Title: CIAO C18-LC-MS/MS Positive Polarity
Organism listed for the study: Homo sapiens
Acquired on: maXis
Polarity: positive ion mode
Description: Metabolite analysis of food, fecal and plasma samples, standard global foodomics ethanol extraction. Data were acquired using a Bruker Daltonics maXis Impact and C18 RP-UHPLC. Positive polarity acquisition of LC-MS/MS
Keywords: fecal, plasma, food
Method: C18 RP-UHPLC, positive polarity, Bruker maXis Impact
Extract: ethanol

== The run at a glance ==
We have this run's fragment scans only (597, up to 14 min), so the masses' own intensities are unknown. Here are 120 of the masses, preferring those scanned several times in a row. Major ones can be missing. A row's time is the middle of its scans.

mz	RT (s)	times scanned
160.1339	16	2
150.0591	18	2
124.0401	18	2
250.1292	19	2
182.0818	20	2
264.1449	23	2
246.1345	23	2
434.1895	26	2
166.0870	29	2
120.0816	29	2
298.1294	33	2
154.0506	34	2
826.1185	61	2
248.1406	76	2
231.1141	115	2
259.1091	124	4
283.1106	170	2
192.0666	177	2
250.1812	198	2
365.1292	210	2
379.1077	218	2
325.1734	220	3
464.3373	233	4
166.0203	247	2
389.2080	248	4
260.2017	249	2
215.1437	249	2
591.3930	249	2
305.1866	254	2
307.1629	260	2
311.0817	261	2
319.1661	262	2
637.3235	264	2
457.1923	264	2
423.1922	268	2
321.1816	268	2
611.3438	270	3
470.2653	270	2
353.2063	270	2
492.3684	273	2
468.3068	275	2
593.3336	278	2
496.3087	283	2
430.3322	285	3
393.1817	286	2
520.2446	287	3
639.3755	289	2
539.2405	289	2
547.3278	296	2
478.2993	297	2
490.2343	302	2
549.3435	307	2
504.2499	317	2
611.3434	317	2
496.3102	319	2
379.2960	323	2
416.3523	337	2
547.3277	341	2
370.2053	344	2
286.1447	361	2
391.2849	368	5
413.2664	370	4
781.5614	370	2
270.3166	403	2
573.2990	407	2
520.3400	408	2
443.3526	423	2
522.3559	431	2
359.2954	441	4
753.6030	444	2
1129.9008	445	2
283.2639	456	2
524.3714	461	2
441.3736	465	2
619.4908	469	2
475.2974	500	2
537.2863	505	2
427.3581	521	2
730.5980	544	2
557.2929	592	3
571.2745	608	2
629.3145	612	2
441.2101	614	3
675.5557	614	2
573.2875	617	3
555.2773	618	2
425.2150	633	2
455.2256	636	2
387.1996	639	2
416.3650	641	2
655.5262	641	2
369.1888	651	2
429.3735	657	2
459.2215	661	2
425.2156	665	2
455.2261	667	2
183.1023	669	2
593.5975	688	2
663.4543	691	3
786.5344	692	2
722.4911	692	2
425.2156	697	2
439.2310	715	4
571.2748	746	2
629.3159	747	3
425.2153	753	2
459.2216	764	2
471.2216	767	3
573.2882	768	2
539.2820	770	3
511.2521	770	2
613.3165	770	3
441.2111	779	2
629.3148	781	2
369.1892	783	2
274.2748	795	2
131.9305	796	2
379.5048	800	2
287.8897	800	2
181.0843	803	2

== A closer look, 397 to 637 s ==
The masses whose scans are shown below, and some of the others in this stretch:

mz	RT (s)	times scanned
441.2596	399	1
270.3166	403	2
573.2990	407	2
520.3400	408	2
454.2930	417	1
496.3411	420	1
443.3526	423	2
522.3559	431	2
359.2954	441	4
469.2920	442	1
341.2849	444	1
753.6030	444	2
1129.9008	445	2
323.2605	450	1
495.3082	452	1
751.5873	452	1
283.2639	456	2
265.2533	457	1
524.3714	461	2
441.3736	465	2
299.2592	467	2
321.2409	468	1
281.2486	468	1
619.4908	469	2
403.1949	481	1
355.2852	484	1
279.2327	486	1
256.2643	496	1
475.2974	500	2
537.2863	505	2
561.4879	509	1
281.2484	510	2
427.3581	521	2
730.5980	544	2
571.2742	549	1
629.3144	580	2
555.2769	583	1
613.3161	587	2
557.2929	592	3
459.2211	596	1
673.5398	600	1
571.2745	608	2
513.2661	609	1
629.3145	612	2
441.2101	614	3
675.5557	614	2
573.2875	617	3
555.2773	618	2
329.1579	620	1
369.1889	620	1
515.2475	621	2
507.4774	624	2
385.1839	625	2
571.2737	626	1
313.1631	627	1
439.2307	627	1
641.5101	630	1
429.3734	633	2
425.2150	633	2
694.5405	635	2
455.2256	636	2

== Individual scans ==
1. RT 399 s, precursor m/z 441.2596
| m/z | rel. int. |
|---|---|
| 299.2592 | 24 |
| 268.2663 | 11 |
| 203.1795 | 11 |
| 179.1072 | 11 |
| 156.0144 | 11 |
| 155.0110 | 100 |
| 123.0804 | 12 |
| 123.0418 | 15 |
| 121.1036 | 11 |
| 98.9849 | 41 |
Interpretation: No confident formula. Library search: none.

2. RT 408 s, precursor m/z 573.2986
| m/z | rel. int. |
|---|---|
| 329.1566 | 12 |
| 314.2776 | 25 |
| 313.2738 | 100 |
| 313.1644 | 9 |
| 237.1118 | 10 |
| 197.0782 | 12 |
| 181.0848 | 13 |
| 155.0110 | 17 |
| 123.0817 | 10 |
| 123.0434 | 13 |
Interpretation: Best ion formula, uncertain: C30H47NaO7P+. This ion alone may not settle the call.
Peak formulas, by exact mass: 313.2738 C19H37O3+; 237.1118 C11H18NaO4+; 181.0848 C8H14NaO3+

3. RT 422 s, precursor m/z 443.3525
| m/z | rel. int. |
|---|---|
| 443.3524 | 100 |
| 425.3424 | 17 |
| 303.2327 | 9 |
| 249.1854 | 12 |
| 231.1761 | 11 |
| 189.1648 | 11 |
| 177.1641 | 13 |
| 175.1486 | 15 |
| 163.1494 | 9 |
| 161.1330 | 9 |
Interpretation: Best ion formula, uncertain: C29H47O3+.
Peak formulas, by exact mass: 443.3524 precursor; 425.3424 C29H45O2+; 303.2327 C20H31O2+; 249.1854 C16H25O2+; 231.1761 C16H23O+; 189.1648 C14H21+; 177.1641 C13H21+; 175.1486 C13H19+; 163.1494 C12H19+; 161.1330 C12H17+

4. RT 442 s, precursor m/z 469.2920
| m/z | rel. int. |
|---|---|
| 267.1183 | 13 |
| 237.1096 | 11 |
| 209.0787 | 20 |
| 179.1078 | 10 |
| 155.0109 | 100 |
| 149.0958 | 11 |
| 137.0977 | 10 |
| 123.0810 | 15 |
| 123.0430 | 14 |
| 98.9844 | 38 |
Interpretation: Likely the lipid LPG O-16:1 (C22H45O8P, [M+H]+).
Peak formulas, by exact mass: 179.1078 C11H15O2+; 155.0109 C3H8O5P+; 137.0977 C9H13O+; 98.9844 H4O4P+

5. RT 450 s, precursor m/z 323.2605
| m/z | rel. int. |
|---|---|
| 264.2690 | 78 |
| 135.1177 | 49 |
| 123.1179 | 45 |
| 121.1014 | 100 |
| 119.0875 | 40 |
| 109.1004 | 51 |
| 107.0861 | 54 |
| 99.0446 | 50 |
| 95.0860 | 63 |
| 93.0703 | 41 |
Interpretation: Composition C20H35O3+; not identified further.
Peak formulas, by exact mass: 135.1177 C10H15+; 123.1179 C9H15+; 107.0861 C8H11+; 99.0446 C5H7O2+; 95.0860 C7H11+; 93.0703 C7H9+

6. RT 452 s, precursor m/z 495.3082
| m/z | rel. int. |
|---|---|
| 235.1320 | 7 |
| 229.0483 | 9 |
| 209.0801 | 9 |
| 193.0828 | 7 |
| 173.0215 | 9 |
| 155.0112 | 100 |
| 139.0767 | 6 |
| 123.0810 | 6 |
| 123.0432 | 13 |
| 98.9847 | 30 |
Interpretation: A weak lead: LPG O-18:2, C24H47O8P, [M+H]+.
Peak formulas, by exact mass: 229.0483 C6H14O7P+; 173.0215 C3H10O6P+; 155.0112 C3H8O5P+; 139.0767 C8H11O2+; 98.9847 H4O4P+

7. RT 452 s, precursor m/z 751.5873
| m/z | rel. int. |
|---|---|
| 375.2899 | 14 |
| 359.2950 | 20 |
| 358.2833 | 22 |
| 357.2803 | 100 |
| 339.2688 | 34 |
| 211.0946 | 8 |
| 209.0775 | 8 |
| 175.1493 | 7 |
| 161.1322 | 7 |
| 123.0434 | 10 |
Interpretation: Likely formula C48H78O6 ([M+H]+, ion C48H79O6+). Likely class: Steroids and steroid derivatives.
Peak formulas, by exact mass: 375.2899 C24H39O3+; 359.2950 C24H39O2+; 357.2803 C24H37O2+; 339.2688 C24H35O+; 175.1493 C13H19+
Ranked candidates for C48H78O6 [M+H]+: CC(CCC(=O)O)C1CCC2C3CCC4CC(OC(=O)CCC(C)C5CCC6C7CC(O)C8CC(O)CCC8(C)C7CCC56C)CCC4(C)C3CCC12C 0.09; CC(CCC(=O)OC1CCC2(C)C(CCC3C2CC(O)C2(C)C(C(C)CCC(=O)O)CCC32)C1)C1CCC2C3CCC4CC(O)CCC4(C)C3CCC12C 0.03; CC(CCC(=O)O)C1CCC2C3CCC4CC(OC(=O)CCC(C)C5CCC6C7CCC8CC(O)CCC8(C)C7CC(O)C56C)CCC4(C)C3CCC12C 0.03; CC(CCC(=O)OC1CCC2(C)C(C1)CC(O)C1C2CCC2(C)C(C(C)CCC(=O)O)CCC12)C1CCC2C3CCC4CC(O)CCC4(C)C3CCC12C (in silico) 0.03; other 0.82

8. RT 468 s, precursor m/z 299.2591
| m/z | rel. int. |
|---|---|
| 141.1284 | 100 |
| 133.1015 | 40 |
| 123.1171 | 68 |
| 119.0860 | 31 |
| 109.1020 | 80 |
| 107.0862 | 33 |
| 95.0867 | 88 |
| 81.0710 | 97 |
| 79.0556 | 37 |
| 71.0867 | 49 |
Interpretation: Tentatively 10-Oxooctadecanoic acid, CCCCCCCCC(=O)CCCCCCCCC(=O)O (C18H34O3, [M+H]+). Likely class: Fatty Acyls.
Peak formulas, by exact mass: 141.1284 C9H17O+; 133.1015 C10H13+; 123.1171 C9H15+; 119.0860 C9H11+; 109.1020 C8H13+; 107.0862 C8H11+; 95.0867 C7H11+; 81.0710 C6H9+; 79.0556 C6H7+; 71.0867 C5H11+
Ranked candidates for C18H34O3 [M+H]+: 10-Oxooctadecanoic acid, CCCCCCCCC(=O)CCCCCCCCC(=O)O 0.65; other 0.35

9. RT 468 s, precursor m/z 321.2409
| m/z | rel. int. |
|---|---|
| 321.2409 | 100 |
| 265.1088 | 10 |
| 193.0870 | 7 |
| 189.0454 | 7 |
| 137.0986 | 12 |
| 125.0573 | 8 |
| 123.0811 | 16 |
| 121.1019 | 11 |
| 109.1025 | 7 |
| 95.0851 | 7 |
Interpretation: Elutes with scan 8, and together they fit one molecule, C18H34O3, as [M+H]+ there and [M+Na]+ here. That would make the ion C18H34NaO3+.

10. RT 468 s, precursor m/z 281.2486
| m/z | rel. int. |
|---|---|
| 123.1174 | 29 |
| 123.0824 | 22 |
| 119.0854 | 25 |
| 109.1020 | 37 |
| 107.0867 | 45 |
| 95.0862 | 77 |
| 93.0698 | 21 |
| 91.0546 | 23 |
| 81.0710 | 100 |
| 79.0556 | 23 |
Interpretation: Comes out with scan 8, and the two masses fit one molecule, C18H34O3, as [M+H]+ there and [M+H-H2O]+ here. A weak lead: FA 18:1;O, C18H34O3, [M+H-H2O]+.
Peak formulas, by exact mass: 123.1174 C9H15+; 119.0854 C9H11+; 109.1020 C8H13+; 107.0867 C8H11+; 95.0862 C7H11+; 93.0698 C7H9+; 91.0546 C7H7+; 81.0710 C6H9+; 79.0556 C6H7+

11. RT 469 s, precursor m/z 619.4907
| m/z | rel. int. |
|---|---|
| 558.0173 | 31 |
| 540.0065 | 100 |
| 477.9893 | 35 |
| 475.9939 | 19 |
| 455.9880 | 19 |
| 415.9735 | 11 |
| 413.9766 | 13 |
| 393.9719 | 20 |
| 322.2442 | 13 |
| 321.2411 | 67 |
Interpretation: Appears at about the same time as scan 8, and together they fit one molecule, C18H34O3, as [M+H]+ there and [2M+Na]+ here. The ion is then C36H68NaO6+.

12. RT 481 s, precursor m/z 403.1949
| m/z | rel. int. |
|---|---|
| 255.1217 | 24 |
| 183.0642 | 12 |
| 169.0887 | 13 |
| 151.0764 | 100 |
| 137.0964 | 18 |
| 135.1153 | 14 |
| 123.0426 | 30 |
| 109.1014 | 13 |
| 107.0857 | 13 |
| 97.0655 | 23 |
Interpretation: Low-mass fragments fit 109.1014 C8H13+, 107.0857 C8H11+. No confident formula. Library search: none.

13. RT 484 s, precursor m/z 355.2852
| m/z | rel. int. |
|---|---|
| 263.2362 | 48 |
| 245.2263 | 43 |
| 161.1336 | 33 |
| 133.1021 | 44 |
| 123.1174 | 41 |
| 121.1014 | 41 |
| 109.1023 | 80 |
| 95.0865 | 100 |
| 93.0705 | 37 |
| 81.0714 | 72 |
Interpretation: Likely formula C21H38O4 ([M+H]+, ion C21H39O4+).
Peak formulas, by exact mass: 245.2263 C18H29+; 161.1336 C12H17+; 133.1021 C10H13+; 123.1174 C9H15+; 109.1023 C8H13+; 95.0865 C7H11+; 93.0705 C7H9+

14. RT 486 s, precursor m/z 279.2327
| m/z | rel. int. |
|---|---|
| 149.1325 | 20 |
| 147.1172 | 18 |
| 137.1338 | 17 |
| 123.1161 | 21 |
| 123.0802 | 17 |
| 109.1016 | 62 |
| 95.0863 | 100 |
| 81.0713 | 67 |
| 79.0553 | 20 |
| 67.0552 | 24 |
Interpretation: Likely the lipid FA 18:3 (C18H30O2, [M+H]+).
Peak formulas, by exact mass: 149.1325 C11H17+; 147.1172 C11H15+; 137.1338 C10H17+; 109.1016 C8H13+; 95.0863 C7H11+; 81.0713 C6H9+; 79.0553 C6H7+; 67.0552 C5H7+

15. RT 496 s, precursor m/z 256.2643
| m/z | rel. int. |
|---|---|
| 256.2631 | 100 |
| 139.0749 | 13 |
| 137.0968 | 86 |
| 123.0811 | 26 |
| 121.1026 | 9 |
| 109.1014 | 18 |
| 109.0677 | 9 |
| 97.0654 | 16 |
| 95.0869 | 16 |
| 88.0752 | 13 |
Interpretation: Composition C16H34NO+; not identified further.

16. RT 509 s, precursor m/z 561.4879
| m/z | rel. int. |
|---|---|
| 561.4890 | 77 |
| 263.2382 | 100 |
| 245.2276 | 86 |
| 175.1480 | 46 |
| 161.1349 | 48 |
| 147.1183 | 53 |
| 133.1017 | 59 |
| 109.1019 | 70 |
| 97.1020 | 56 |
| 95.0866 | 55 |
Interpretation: Composition C36H65O4+; not identified further. Likely class: Fatty Acyls.
Peak formulas, by exact mass: 561.4890 precursor; 263.2382 C18H31O+; 245.2276 C18H29+; 175.1480 C13H19+; 147.1183 C11H15+; 133.1017 C10H13+; 109.1019 C8H13+; 97.1020 C7H13+; 95.0866 C7H11+

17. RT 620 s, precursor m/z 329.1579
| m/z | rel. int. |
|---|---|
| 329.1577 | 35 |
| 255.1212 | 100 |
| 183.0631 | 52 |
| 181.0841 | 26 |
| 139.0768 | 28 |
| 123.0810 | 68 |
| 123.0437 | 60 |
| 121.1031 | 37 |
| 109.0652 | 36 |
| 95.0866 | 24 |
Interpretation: Low-mass fragments fit 95.0866 C7H11+. No confident formula. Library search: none.

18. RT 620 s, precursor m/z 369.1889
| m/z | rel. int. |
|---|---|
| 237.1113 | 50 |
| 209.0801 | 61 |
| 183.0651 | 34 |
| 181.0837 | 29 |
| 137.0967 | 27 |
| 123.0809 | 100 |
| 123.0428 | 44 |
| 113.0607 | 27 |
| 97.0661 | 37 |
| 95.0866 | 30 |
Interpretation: Likely formula C17H30O7 ([M+Na]+, ion C17H30NaO7+). This scan alone may not settle the call.
Peak formulas, by exact mass: 237.1113 C11H18NaO4+; 183.0651 C9H11O4+; 181.0837 C8H14NaO3+; 137.0967 C9H13O+; 113.0607 C6H9O2+; 97.0661 C6H9O+; 95.0866 C7H11+

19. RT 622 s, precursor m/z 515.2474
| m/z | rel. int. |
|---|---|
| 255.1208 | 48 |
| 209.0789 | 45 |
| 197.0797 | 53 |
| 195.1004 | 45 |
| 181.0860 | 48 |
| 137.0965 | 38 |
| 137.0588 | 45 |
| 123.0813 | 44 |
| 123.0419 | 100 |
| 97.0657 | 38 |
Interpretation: Best ion formula, uncertain: C21H35N6O9+. This spectrum alone may not be enough to confirm it.
Peak formulas, by exact mass: 195.1004 C7H11N6O+; 181.0860 C10H13O3+; 137.0965 C9H13O+; 97.0657 C6H9O+

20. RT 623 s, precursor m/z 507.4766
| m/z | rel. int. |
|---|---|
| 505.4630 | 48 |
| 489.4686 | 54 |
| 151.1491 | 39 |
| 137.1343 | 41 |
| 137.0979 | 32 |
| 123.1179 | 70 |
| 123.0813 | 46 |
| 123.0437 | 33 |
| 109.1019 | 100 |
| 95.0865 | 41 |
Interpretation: Precursor loses H2O to 489.4686. Candidate ion formulas, none certain: C33H63O3+, score 0.85. Top candidate: [M+H]+ of C33H62O3. If C33H63O3+: fragments: 489.4686 C33H61O2+, 151.1491 C11H19+, 123.1179 C9H15+, 109.1019 C8H13+, 95.0865 C7H11+. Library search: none.

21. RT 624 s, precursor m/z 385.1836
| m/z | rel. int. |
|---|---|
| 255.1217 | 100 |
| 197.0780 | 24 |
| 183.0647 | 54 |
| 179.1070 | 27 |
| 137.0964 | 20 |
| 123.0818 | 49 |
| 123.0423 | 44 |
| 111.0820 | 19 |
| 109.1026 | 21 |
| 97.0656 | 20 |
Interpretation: Best ion formula, uncertain: C17H30NaO8+. This ion alone may not settle the call.
Peak formulas, by exact mass: 255.1217 C11H20NaO5+; 183.0647 C7H12NaO4+; 179.1070 C11H15O2+; 137.0964 C9H13O+; 111.0820 C7H11O+; 109.1026 C8H13+; 97.0656 C6H9O+

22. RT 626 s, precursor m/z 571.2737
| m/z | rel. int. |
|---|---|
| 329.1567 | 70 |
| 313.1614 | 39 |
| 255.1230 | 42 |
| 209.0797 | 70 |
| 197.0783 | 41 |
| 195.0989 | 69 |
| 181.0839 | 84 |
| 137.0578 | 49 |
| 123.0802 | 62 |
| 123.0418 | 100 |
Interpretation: No confident formula. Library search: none.

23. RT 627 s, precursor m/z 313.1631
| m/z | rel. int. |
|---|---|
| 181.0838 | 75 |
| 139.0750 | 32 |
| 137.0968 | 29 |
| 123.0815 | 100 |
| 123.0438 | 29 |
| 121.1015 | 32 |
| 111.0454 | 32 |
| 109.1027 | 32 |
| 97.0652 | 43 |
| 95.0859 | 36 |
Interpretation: Best ion formula, uncertain: C14H26NaO6+. This ion alone may not settle the call.
Peak formulas, by exact mass: 181.0838 C8H14NaO3+; 137.0968 C9H13O+; 111.0454 C6H7O2+; 109.1027 C8H13+; 97.0652 C6H9O+; 95.0859 C7H11+

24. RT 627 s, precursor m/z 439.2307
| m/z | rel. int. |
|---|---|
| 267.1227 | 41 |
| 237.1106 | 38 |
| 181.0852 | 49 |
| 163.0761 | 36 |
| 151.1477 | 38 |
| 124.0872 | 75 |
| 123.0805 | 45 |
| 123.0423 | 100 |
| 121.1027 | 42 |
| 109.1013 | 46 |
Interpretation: Low-mass fragments fit 124.0872 C6H10N3+, 109.1013 C8H13+. No confident formula. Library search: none.

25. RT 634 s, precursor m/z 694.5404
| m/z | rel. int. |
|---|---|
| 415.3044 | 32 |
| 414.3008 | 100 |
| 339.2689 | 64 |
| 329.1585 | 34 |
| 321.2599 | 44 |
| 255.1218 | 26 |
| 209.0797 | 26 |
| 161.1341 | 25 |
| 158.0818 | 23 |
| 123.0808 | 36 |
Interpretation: Low-mass fragments fit 161.1341 C12H17+. No confident formula. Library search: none.

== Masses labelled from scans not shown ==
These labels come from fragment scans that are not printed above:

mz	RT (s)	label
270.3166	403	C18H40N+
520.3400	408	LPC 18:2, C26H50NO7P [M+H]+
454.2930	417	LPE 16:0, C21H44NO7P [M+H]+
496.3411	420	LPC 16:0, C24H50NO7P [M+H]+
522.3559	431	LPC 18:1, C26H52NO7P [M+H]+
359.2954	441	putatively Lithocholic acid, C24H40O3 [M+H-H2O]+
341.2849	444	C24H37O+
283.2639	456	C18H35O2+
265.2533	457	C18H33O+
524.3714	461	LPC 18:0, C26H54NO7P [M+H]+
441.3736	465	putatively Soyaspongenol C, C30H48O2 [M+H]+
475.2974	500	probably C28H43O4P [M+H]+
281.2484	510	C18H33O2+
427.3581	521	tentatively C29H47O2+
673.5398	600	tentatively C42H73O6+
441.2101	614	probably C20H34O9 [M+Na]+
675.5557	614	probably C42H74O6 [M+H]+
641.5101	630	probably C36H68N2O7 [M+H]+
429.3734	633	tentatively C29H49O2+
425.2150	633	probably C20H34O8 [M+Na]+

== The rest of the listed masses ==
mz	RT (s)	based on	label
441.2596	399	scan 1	unknown
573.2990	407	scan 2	tentatively C30H47NaO7P+
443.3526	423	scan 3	tentatively C29H47O3+
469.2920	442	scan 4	likely LPG O-16:1, C22H45O8P [M+H]+
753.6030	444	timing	probably [2M+H]+ of the molecule that gives 359.2954 (putatively Lithocholic acid)
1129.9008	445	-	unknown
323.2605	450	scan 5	C20H35O3+
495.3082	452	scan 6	tentatively LPG O-18:2, C24H47O8P [M+H]+
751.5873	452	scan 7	probably C48H78O6 [M+H]+
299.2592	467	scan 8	tentatively 10-Oxooctadecanoic acid, C18H34O3 [M+H]+
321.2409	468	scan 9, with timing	probably [M+Na]+ of the molecule that gives 299.2592 (tentatively 10-Oxooctadecanoic acid)
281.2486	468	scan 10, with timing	probably [M+H-H2O]+ of the molecule that gives 299.2592 (tentatively 10-Oxooctadecanoic acid)
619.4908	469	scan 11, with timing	probably [2M+Na]+ of the molecule that gives 299.2592 (tentatively 10-Oxooctadecanoic acid)
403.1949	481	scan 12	unknown
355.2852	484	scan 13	probably C21H38O4 [M+H]+
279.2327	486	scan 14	likely FA 18:3, C18H30O2 [M+H]+
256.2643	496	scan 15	probably C16H34NO+
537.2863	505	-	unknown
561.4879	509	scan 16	C36H65O4+
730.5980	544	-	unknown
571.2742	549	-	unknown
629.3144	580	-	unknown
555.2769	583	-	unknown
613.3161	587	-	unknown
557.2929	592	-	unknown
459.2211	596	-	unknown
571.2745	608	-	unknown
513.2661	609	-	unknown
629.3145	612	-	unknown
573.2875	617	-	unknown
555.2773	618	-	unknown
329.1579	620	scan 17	unknown
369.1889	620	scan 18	probably C17H30O7 [M+Na]+
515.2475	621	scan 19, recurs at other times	tentatively C21H35N6O9+ (perhaps background, or a peak's tail)
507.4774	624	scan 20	unknown
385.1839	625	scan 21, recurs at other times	tentatively C17H30NaO8+ (perhaps background, or a peak's tail)
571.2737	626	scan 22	unknown
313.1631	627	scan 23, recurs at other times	tentatively C14H26NaO6+ (perhaps background, or a peak's tail)
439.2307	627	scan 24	unknown
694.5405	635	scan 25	unknown
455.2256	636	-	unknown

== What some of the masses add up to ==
- At 441 s, 2 masses probably come from one molecule, putatively Lithocholic acid (C24H40O3): 359.2954 [M+H-H2O]+ and 753.6030 [2M+H]+.
- At 467 s, 4 masses probably come from one molecule, tentatively 10-Oxooctadecanoic acid (C18H34O3): 299.2592 [M+H]+, 321.2409 [M+Na]+, 281.2486 [M+H-H2O]+ and 619.4908 [2M+Na]+.